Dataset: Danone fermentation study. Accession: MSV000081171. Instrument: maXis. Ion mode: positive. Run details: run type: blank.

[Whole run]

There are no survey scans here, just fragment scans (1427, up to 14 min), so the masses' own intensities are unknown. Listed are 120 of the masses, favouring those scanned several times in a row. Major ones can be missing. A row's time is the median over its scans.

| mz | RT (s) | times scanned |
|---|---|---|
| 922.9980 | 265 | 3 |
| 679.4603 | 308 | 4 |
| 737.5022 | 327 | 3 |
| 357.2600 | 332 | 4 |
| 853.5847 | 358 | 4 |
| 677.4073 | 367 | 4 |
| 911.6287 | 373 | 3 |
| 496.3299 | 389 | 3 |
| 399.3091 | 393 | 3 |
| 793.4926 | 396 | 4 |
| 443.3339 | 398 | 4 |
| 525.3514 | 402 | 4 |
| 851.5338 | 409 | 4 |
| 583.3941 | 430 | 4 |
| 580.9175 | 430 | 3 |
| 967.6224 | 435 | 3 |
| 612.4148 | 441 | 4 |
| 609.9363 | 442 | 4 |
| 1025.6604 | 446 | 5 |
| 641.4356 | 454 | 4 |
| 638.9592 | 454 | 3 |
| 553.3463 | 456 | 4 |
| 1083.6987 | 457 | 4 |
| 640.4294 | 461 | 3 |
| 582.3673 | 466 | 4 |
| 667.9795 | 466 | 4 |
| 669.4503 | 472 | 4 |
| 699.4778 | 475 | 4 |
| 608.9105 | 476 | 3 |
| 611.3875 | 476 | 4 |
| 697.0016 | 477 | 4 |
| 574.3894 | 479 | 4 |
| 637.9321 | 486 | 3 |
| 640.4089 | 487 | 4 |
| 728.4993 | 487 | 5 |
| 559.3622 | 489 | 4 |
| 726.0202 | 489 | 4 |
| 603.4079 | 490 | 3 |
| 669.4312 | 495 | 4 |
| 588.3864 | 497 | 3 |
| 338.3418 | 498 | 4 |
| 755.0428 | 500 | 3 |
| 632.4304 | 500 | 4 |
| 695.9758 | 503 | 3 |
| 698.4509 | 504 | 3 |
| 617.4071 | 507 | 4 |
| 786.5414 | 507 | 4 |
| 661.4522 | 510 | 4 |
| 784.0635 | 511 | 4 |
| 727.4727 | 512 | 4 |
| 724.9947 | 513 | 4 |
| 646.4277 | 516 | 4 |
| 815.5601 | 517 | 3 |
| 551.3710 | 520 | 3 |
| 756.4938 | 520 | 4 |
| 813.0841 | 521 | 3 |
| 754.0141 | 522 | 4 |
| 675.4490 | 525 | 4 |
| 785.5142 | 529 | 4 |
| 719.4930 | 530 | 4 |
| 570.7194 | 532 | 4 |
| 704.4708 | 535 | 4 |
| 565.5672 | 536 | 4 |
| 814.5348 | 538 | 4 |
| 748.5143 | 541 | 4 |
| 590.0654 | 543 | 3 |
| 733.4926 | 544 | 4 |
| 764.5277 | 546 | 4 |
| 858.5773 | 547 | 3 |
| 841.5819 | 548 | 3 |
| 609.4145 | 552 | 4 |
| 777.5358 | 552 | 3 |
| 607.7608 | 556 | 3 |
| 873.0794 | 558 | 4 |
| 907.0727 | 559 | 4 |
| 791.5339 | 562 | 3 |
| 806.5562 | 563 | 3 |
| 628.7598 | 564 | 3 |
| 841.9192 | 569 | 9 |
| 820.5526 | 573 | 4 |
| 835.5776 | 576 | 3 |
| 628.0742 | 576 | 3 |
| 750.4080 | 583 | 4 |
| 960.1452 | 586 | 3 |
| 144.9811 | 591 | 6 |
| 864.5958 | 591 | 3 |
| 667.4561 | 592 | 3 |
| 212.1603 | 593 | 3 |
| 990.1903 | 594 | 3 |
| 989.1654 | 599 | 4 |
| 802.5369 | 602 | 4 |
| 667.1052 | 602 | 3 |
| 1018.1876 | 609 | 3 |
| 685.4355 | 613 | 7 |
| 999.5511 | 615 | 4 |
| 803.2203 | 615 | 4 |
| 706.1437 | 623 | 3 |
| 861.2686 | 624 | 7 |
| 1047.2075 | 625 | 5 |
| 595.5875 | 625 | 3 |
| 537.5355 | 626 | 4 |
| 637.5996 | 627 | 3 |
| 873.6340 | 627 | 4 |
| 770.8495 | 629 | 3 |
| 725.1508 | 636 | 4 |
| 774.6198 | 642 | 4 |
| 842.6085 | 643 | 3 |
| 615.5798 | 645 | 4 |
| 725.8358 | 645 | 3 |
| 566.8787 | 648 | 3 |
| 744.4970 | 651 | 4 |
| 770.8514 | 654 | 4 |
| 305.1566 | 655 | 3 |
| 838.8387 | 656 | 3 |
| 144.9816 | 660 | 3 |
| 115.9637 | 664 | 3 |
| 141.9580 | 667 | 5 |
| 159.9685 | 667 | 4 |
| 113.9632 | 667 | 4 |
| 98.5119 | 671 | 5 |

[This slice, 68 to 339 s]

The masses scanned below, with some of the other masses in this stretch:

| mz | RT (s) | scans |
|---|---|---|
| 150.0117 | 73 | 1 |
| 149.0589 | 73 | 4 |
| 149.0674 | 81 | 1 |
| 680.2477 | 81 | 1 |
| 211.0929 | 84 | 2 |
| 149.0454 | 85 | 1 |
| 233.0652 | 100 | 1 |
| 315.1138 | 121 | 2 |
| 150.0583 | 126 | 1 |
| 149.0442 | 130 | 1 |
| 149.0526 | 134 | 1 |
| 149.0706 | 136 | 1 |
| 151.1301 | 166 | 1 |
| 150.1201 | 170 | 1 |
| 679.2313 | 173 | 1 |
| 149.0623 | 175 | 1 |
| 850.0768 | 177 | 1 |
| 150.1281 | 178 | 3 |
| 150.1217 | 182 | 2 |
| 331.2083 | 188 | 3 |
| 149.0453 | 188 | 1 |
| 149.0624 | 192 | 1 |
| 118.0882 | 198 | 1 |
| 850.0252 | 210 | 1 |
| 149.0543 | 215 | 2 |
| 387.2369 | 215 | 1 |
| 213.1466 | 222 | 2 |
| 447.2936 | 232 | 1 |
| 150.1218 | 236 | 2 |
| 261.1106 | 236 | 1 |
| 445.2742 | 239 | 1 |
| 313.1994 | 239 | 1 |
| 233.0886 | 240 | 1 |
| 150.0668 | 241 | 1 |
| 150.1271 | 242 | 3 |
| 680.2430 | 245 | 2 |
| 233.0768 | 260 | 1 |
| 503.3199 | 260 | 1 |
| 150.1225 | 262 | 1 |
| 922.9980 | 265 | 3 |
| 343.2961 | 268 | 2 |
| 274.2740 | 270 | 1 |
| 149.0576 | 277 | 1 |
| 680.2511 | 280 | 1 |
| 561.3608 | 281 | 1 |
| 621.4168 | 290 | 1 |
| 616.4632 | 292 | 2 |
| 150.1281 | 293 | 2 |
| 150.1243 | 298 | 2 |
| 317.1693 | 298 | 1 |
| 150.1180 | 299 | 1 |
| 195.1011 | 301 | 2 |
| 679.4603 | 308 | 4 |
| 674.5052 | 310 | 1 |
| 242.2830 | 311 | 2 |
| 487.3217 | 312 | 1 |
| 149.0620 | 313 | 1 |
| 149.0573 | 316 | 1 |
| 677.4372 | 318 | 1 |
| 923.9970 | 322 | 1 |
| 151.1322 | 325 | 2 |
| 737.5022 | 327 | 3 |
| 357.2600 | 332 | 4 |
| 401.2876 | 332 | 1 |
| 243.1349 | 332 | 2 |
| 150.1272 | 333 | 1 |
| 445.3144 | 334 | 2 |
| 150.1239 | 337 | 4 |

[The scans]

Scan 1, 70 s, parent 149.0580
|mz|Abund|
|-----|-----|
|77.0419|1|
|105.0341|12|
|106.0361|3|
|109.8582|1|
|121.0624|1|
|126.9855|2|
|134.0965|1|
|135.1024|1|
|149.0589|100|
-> Losses from the precursor: CO to 121.0624.

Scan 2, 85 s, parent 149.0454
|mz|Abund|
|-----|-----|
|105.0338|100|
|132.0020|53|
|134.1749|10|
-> Tentative composition C6H5N4O+. May be an in-source fragment.

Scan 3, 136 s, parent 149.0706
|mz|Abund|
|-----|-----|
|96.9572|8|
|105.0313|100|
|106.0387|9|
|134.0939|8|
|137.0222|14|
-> Tentative composition C8H9N2O+.

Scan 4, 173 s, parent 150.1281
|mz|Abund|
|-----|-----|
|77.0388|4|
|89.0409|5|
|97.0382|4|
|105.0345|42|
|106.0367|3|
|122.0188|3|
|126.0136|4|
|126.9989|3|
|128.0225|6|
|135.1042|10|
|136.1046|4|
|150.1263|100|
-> Tentative composition C10H16N+. A better scan would help confirm this.

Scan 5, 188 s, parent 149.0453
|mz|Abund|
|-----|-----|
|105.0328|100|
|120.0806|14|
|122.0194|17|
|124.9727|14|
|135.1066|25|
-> Candidate ion formulas, none certain: C6H5N4O+ 0.25.

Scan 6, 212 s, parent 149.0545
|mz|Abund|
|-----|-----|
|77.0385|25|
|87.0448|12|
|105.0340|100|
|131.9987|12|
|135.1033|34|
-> Unassigned.

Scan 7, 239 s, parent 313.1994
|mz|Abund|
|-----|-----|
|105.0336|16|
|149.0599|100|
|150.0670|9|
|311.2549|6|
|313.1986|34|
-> Candidate ion formulas, none certain: C17H29O5+ 0.16.

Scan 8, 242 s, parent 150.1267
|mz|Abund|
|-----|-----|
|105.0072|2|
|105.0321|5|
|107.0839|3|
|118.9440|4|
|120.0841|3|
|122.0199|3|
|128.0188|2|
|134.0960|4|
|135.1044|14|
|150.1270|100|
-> Tentative composition C10H16N+. A better scan would help confirm this.

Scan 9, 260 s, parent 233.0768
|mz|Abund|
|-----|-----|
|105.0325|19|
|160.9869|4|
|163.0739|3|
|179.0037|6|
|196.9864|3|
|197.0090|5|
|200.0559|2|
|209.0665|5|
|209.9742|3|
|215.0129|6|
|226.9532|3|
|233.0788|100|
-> Tentative composition C11H14NaO4+. Another ion of the same compound would help confirm this.

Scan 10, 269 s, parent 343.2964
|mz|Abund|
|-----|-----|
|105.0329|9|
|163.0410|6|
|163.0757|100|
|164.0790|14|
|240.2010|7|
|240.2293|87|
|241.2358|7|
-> Tentative composition C19H39N2O3+. A better scan would help confirm this.

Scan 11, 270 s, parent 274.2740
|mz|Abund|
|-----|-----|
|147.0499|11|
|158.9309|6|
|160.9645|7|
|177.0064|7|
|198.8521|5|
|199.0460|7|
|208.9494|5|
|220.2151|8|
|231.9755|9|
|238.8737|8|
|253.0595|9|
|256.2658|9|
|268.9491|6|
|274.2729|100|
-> Tentative composition C16H36NO2+.

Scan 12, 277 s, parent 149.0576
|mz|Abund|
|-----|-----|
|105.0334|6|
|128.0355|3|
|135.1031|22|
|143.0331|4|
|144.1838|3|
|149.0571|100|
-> Tentative composition C7H10NaO2+. A better scan would help confirm this.

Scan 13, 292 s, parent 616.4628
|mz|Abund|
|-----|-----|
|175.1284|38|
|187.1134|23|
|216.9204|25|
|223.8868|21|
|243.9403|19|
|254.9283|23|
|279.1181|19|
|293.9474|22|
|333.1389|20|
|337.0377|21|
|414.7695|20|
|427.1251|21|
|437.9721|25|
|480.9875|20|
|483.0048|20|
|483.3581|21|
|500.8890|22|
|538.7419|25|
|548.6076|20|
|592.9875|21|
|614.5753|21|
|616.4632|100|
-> Tentative composition C30H66NO11+. Another ion of the same compound would help confirm this. Some main peaks are unassigned, so the spectrum may be mixed.

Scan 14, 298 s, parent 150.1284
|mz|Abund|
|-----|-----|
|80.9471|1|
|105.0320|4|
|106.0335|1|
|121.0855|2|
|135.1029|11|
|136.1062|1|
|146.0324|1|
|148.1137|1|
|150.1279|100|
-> Tentative composition C10H16N+. A better scan would help confirm this.

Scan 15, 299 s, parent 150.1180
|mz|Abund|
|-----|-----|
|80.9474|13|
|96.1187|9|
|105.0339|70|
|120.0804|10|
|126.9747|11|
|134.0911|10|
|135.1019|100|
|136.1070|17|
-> Unknown.

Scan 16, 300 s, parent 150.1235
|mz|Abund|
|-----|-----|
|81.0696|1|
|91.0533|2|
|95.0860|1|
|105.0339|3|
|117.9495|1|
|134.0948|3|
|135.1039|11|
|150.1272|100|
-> No annotation.

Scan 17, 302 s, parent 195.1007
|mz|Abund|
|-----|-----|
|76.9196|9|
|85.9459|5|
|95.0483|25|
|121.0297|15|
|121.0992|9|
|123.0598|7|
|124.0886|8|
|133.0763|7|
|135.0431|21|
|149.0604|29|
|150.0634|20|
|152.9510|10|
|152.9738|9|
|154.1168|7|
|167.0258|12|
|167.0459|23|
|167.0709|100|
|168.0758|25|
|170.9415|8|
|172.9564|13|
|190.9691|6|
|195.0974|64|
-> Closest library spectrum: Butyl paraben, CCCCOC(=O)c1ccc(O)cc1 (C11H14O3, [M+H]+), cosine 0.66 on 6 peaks; too weak to name it. Candidate ion formulas, none certain: C11H15O3+ 0.26. Fragments with one fitting formula: 167.0709 C9H11O3+.

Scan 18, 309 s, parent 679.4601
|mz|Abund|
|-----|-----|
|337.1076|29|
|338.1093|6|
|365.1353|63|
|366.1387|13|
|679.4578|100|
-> Tentative composition C33H68NaO12+. Another ion of the same compound would help confirm this.

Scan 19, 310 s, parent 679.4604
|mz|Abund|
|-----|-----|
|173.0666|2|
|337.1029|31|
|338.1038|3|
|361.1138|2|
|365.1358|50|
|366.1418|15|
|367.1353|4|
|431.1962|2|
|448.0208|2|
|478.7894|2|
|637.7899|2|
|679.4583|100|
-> Tentative composition C33H68NaO12+. Another ion of the same compound would help confirm this.

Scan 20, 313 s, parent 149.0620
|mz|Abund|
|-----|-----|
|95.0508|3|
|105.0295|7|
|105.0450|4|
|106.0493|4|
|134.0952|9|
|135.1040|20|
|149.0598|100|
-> No annotation.

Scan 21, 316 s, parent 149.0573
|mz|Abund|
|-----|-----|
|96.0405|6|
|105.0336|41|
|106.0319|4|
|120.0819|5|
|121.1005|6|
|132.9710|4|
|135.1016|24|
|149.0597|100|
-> Unassigned.

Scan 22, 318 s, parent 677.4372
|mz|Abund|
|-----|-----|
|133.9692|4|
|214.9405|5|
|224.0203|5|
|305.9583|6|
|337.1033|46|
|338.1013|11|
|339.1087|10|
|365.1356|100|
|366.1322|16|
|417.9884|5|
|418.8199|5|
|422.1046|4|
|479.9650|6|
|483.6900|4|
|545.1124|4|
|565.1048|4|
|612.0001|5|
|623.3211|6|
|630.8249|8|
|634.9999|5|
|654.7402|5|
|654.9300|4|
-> Candidate ion formulas, none certain: C37H61N2O9+ 0.08.

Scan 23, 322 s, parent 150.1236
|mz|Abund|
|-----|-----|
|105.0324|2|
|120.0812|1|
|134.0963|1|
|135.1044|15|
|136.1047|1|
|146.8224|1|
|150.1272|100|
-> Not annotated.

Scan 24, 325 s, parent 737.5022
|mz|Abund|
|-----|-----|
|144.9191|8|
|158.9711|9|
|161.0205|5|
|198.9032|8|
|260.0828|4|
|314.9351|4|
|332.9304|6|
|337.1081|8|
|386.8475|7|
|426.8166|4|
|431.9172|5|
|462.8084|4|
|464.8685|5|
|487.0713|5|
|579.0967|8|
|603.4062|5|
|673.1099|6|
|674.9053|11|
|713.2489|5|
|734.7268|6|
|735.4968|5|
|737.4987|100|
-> Tentative composition C36H74NaO13+. Another ion of the same compound would help confirm this.

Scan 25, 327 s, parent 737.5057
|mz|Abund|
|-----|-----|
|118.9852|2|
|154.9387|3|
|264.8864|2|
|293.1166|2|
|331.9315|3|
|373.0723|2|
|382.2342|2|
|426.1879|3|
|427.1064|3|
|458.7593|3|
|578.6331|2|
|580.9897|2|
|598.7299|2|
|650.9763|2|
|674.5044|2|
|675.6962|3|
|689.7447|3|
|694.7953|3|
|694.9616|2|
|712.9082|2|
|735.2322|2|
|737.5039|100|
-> Tentative composition C36H74NaO13+. Another ion of the same compound would help confirm this.

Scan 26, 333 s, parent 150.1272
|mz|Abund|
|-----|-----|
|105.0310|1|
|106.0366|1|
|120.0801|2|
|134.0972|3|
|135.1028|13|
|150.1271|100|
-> The ion is C10H16N+. A better scan would help confirm this.

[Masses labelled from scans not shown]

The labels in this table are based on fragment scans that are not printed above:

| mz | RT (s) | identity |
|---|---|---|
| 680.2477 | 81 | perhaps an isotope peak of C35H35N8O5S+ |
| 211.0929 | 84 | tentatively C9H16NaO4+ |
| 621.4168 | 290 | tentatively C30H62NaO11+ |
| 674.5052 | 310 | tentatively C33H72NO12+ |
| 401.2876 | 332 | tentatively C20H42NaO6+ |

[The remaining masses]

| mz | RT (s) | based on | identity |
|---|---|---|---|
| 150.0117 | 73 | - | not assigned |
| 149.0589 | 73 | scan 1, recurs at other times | not assigned (perhaps background, or a peak's tail) |
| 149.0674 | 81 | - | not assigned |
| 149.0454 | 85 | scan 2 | tentatively C6H5N4O+ |
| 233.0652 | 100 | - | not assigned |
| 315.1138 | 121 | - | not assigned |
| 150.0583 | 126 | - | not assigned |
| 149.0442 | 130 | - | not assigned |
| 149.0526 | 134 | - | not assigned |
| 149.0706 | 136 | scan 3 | tentatively C8H9N2O+ |
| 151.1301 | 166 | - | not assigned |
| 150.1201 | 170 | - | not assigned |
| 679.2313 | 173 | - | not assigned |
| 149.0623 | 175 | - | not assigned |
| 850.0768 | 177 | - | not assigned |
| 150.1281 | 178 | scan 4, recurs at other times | tentatively C10H16N+ (perhaps background, or a peak's tail) |
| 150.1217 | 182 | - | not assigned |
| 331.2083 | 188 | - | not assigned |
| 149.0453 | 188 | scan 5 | not assigned |
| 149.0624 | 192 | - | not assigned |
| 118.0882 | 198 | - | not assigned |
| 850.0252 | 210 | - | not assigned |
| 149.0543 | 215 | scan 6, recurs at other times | not assigned (perhaps background, or a peak's tail) |
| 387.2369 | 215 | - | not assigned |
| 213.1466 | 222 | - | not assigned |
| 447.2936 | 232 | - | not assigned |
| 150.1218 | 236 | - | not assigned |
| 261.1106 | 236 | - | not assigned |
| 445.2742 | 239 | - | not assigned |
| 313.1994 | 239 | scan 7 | not assigned |
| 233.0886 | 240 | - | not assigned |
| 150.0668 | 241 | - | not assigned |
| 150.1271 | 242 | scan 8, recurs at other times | tentatively C10H16N+ (perhaps background, or a peak's tail) |
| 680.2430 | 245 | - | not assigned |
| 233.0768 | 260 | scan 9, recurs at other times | tentatively C11H14NaO4+ (perhaps background, or a peak's tail) |
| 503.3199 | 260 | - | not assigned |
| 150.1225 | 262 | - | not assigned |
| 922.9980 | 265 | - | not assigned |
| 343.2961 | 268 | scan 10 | tentatively C19H39N2O3+ |
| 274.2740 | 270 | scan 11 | tentatively C16H36NO2+ |
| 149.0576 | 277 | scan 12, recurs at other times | tentatively C7H10NaO2+ (perhaps background, or a peak's tail) |
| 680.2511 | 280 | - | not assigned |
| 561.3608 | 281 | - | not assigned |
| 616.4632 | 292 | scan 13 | tentatively C30H66NO11+ (the spectrum may be mixed) |
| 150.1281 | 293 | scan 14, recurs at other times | tentatively C10H16N+ (perhaps background, or a peak's tail) |
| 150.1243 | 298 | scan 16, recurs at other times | not assigned (perhaps background, or a peak's tail) |
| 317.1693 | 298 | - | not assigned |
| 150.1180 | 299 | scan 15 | not assigned |
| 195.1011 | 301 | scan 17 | not assigned |
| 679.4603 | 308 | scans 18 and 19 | tentatively C33H68NaO12+ |
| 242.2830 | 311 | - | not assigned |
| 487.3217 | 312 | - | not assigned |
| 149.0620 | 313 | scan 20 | not assigned |
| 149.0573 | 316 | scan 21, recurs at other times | not assigned (perhaps background, or a peak's tail) |
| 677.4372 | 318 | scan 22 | not assigned |
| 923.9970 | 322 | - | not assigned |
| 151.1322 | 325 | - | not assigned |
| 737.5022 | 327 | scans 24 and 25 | tentatively C36H74NaO13+ |
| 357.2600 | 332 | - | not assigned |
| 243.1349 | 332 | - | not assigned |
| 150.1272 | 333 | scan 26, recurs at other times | probably C10H16N+ (perhaps background, or a peak's tail) |
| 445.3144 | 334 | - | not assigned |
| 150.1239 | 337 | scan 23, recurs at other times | not assigned (perhaps background, or a peak's tail) |